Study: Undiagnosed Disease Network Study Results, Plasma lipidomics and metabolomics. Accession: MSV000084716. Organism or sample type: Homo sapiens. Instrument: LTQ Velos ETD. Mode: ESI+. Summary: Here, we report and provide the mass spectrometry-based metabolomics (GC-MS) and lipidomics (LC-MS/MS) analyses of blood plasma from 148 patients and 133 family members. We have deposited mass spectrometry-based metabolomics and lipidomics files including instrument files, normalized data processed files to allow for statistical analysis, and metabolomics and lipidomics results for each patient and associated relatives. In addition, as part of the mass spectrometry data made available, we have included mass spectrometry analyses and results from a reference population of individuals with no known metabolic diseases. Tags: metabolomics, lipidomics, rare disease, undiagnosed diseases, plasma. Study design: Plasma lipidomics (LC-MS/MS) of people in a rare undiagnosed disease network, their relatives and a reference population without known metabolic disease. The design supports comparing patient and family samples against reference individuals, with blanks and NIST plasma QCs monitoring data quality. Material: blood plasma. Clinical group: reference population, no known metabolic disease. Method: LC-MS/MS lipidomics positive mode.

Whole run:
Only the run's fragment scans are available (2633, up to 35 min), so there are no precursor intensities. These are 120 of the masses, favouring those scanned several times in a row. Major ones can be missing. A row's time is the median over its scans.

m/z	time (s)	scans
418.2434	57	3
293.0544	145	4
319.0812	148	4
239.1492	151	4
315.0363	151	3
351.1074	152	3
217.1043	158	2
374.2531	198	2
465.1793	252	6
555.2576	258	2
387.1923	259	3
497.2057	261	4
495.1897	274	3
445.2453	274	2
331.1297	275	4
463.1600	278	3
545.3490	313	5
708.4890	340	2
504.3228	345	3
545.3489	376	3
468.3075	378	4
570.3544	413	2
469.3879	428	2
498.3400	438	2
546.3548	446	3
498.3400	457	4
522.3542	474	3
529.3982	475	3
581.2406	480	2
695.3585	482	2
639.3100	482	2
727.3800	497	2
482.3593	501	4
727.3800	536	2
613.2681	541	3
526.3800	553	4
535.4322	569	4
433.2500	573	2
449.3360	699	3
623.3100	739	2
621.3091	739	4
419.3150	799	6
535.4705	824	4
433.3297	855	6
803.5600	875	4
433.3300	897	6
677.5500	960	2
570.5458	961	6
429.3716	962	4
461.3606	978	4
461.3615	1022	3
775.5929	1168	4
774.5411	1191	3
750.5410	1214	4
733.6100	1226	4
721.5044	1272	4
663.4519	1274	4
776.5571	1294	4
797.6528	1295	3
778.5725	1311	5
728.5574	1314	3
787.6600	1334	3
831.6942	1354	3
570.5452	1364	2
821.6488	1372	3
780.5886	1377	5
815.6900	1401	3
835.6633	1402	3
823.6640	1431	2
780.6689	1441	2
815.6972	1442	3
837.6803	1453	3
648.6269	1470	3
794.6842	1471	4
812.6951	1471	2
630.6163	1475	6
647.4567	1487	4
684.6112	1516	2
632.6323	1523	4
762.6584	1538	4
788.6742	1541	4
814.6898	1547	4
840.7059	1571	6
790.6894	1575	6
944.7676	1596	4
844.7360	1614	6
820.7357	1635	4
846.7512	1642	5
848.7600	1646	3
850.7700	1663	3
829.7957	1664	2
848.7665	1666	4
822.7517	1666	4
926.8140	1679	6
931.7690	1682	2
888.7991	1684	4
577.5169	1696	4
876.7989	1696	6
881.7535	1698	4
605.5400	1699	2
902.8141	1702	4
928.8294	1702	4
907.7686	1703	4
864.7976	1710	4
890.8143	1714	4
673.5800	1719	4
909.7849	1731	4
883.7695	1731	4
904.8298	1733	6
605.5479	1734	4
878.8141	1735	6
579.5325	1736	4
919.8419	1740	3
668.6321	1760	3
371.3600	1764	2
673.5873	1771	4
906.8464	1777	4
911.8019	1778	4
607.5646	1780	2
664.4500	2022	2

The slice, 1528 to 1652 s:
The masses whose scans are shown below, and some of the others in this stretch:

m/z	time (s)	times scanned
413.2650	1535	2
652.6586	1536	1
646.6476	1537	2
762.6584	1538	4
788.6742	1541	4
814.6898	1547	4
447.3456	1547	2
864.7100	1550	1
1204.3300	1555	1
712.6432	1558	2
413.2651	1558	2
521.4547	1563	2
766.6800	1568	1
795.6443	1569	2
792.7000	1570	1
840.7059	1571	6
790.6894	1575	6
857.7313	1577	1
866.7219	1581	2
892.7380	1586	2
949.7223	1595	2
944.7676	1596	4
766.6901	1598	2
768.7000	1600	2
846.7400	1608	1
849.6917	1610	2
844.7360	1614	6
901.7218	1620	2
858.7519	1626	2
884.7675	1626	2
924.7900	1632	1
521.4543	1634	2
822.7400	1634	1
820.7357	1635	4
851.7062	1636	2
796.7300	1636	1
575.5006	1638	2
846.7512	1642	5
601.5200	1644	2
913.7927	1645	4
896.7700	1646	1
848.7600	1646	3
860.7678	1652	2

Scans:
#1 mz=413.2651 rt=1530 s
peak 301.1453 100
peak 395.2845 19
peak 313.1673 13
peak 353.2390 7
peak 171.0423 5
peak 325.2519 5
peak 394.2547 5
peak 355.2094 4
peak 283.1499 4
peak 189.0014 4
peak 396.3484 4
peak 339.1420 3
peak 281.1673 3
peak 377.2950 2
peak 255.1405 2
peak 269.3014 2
Best ion formula, uncertain: C24H38NaO4+. A better scan would help confirm this.

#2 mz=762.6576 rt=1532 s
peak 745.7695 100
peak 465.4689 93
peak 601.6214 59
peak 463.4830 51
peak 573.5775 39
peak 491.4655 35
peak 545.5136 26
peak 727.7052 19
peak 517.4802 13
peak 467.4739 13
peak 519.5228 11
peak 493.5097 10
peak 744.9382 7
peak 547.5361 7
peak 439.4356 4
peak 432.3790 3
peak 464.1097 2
The ion is C47H88NO6+. A better scan would help confirm this.

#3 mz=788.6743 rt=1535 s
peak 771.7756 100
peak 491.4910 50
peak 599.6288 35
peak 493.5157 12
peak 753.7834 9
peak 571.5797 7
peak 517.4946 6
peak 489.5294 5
Best ion formula, uncertain: C49H90NO6+. A better scan would help confirm this. Much of the strong signal is not assigned to this ion.

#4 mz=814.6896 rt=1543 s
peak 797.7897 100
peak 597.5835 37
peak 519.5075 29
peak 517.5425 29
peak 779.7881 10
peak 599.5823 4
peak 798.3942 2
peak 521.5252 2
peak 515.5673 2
The ion is C51H92NO6+. A better scan would help confirm this. Much of the strong signal is not assigned to this ion.

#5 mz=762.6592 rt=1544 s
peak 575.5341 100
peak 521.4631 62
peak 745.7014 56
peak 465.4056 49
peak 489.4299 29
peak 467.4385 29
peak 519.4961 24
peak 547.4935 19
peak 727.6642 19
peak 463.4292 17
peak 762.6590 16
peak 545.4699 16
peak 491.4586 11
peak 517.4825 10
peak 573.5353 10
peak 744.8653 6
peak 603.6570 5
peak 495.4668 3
The ion is C47H88NO6+. A better scan would help confirm this.

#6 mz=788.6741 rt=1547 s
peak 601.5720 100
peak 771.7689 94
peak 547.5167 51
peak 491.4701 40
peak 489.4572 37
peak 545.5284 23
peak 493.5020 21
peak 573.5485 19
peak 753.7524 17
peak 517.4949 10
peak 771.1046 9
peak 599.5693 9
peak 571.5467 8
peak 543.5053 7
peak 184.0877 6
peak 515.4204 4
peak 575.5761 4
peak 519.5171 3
The ion is C49H90NO6+. A better scan would help confirm this.

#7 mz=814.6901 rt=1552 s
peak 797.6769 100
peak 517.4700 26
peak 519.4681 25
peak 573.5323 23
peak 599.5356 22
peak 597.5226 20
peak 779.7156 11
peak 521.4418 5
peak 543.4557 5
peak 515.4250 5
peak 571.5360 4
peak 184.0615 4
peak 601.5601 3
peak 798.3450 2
Best ion formula, uncertain: C51H92NO6+.

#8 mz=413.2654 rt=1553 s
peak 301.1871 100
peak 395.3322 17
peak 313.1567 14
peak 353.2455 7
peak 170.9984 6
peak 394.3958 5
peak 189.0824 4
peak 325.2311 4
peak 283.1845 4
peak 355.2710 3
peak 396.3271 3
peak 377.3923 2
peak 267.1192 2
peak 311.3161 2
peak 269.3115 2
Best ion formula, uncertain: C24H38NaO4+. A better scan would help confirm this.

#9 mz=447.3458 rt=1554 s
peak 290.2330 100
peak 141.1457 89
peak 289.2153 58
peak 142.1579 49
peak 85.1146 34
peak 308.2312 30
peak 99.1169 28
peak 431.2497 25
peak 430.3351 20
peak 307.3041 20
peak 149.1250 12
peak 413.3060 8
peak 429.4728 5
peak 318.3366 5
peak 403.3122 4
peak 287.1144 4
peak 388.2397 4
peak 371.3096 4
Assigned product ions: 289.2153 C19H29O2+, 99.1169 C7H15+. Best ion formula, uncertain: C28H47O4+. Much of the strong signal is not assigned to this ion.

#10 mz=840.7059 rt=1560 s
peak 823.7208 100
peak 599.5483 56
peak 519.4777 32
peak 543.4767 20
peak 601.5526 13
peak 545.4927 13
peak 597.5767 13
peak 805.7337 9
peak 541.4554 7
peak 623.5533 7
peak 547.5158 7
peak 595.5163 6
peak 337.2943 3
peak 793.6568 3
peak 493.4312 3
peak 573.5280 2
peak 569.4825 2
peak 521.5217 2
Assigned ions: 545.4927 C36H65O3+, 543.4767 C36H63O3+, 519.4777 C34H63O3+. Best ion formula, uncertain: C53H94NO6+.

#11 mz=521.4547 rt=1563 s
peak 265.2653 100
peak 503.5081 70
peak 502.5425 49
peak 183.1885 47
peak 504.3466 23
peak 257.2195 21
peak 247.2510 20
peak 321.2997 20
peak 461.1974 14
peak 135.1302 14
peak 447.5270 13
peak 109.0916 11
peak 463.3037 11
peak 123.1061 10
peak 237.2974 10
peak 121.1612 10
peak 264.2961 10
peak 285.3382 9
The ion is C33H61O4+. A better scan would help confirm this.

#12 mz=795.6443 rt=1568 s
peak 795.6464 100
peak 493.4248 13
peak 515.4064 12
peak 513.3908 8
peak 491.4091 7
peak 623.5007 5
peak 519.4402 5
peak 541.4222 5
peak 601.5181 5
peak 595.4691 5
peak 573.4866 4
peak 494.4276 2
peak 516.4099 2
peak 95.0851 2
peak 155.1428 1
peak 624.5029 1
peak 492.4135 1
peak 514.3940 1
Fragment formulas: 493.4248 C31H57O4+, 491.4091 C31H55O4+. Best ion formula, uncertain: C49H88NaO6+.

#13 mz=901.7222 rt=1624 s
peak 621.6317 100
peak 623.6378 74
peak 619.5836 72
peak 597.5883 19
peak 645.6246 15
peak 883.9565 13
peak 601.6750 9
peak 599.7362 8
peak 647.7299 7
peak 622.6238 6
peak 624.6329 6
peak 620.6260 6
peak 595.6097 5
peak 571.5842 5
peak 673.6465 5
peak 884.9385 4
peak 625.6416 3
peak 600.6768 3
The ion is C57H98NaO6+. A better scan would help confirm this.

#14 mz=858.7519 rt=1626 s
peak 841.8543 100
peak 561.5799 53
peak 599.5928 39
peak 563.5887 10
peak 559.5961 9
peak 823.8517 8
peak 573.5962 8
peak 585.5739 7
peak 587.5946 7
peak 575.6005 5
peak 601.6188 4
Best ion formula, uncertain: C54H100NO6+. A better scan would help confirm this. Much of the strong signal is not assigned to this ion.

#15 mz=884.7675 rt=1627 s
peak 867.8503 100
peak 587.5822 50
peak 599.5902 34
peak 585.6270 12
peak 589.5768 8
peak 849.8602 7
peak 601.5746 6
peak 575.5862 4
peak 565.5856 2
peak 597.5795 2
Best ion formula, uncertain: C56H102NO6+. Much of the strong signal is not assigned to this ion.

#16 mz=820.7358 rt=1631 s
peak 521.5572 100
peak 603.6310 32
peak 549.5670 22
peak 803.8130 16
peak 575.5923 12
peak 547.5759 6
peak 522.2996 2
Best ion formula, uncertain: C51H98NO6+.

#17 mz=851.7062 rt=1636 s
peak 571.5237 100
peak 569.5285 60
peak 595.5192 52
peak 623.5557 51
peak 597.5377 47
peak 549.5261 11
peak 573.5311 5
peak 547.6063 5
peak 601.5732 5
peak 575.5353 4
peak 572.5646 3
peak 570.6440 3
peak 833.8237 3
The ion is C53H96NaO6+. A better scan would help confirm this.

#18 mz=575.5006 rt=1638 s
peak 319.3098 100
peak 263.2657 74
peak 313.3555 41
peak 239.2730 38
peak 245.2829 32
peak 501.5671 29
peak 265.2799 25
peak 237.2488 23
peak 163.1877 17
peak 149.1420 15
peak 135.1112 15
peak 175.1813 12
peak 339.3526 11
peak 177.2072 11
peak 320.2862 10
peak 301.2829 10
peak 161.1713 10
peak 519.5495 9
The ion is C37H67O4+. A better scan would help confirm this.

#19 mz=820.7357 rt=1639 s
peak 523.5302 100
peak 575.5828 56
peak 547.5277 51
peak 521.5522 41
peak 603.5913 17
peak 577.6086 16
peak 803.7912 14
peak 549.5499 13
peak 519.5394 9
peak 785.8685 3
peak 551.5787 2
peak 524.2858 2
The ion is C51H98NO6+. Class: Glycerolipids. A better scan would help confirm this.

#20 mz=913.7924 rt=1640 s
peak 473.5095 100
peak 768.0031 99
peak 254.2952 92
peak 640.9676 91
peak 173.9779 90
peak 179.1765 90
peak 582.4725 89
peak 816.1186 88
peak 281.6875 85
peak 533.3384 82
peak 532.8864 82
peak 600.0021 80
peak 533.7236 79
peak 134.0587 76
Best ion formula, uncertain: C57H105N2O6+. This ion alone may not settle the call.

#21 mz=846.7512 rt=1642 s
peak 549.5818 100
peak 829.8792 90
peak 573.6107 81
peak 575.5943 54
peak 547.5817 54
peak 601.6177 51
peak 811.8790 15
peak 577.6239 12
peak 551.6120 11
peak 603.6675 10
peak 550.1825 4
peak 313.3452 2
The ion is C53H100NO6+. A better scan would help confirm this.

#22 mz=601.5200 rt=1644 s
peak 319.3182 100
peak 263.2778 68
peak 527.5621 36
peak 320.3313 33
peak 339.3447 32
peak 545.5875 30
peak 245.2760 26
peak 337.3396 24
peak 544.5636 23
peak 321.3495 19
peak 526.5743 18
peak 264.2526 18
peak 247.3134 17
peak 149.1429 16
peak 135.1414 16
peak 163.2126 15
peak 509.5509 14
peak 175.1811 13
Best ion formula, uncertain: C39H69O4+. A better scan would help confirm this.

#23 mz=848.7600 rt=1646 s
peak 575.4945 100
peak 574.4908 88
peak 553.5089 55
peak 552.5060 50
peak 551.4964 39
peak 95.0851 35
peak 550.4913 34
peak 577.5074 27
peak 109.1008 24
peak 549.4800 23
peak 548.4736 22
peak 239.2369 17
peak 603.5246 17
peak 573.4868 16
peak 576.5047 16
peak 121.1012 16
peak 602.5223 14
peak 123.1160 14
The ion is C53H100NO6+. The selected precursor is its M+2 isotope peak.

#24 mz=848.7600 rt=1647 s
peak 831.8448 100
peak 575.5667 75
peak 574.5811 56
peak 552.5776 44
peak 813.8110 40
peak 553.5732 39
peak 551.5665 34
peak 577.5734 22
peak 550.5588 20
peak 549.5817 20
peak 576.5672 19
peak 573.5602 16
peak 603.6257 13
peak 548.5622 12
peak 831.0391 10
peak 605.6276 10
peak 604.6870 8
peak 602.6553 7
Best ion formula, uncertain: C53H100NO6+. The selected precursor is its M+2 isotope peak.

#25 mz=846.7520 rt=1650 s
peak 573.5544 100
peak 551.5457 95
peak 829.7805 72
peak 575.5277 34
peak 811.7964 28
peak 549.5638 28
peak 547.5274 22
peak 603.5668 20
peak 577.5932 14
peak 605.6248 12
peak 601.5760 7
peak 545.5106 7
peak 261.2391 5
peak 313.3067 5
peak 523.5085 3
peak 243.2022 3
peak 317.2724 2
Fragments: 601.5760 C37H77O5+, 545.5106 C33H69O5+. Best ion formula, uncertain: C53H100NO6+.

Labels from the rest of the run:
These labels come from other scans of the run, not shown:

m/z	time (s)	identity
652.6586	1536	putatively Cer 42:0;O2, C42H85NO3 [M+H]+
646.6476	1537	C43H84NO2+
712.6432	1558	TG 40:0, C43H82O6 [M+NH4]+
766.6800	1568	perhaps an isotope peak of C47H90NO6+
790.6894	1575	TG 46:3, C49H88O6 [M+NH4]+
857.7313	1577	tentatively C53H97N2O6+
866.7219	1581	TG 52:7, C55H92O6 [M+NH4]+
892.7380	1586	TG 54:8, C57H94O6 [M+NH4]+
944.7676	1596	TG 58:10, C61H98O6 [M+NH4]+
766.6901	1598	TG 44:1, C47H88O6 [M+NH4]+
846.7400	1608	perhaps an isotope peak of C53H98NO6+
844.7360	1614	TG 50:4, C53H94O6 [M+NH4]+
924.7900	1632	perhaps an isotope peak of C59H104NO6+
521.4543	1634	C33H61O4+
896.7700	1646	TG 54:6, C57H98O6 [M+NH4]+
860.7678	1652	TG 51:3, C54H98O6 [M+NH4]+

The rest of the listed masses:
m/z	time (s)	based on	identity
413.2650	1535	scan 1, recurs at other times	tentatively C24H38NaO4+ (perhaps background, or a peak's tail)
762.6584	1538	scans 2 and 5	probably C47H88NO6+
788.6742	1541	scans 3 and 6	tentatively C49H90NO6+ (the spectrum may be mixed)
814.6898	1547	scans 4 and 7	probably C51H92NO6+ (the spectrum may be mixed)
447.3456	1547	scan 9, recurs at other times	tentatively C28H47O4+ (the spectrum may be mixed) (perhaps background, or a peak's tail)
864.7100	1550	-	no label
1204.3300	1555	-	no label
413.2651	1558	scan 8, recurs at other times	tentatively C24H38NaO4+ (perhaps background, or a peak's tail)
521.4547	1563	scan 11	probably C33H61O4+
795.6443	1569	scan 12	tentatively C49H88NaO6+
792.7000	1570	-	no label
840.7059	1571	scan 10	tentatively C53H94NO6+
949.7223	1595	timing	probably [M+Na]+ of the molecule that gives 944.7676 (TG 58:10)
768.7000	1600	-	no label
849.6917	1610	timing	probably [M+Na]+ of the molecule that gives 844.7360 (TG 50:4)
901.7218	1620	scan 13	probably C57H98NaO6+
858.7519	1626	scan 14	tentatively C54H100NO6+ (the spectrum may be mixed)
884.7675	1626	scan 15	tentatively C56H102NO6+ (the spectrum may be mixed)
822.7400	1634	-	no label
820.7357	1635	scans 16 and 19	tentatively C51H98NO6+
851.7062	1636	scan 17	probably C53H96NaO6+
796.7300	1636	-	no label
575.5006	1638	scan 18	probably C37H67O4+
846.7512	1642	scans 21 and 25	probably C53H100NO6+
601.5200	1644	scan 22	tentatively C39H69O4+
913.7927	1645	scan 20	tentatively C57H105N2O6+
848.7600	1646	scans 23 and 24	perhaps an isotope peak of C53H100NO6+

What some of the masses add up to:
- At 1596 s, 2 masses probably come from one molecule, TG 58:10 (C61H98O6): 944.7676 [M+NH4]+ and 949.7223 [M+Na]+.
- At 1614 s, 2 masses probably come from one molecule, TG 50:4 (C53H94O6): 844.7360 [M+NH4]+ and 849.6917 [M+Na]+.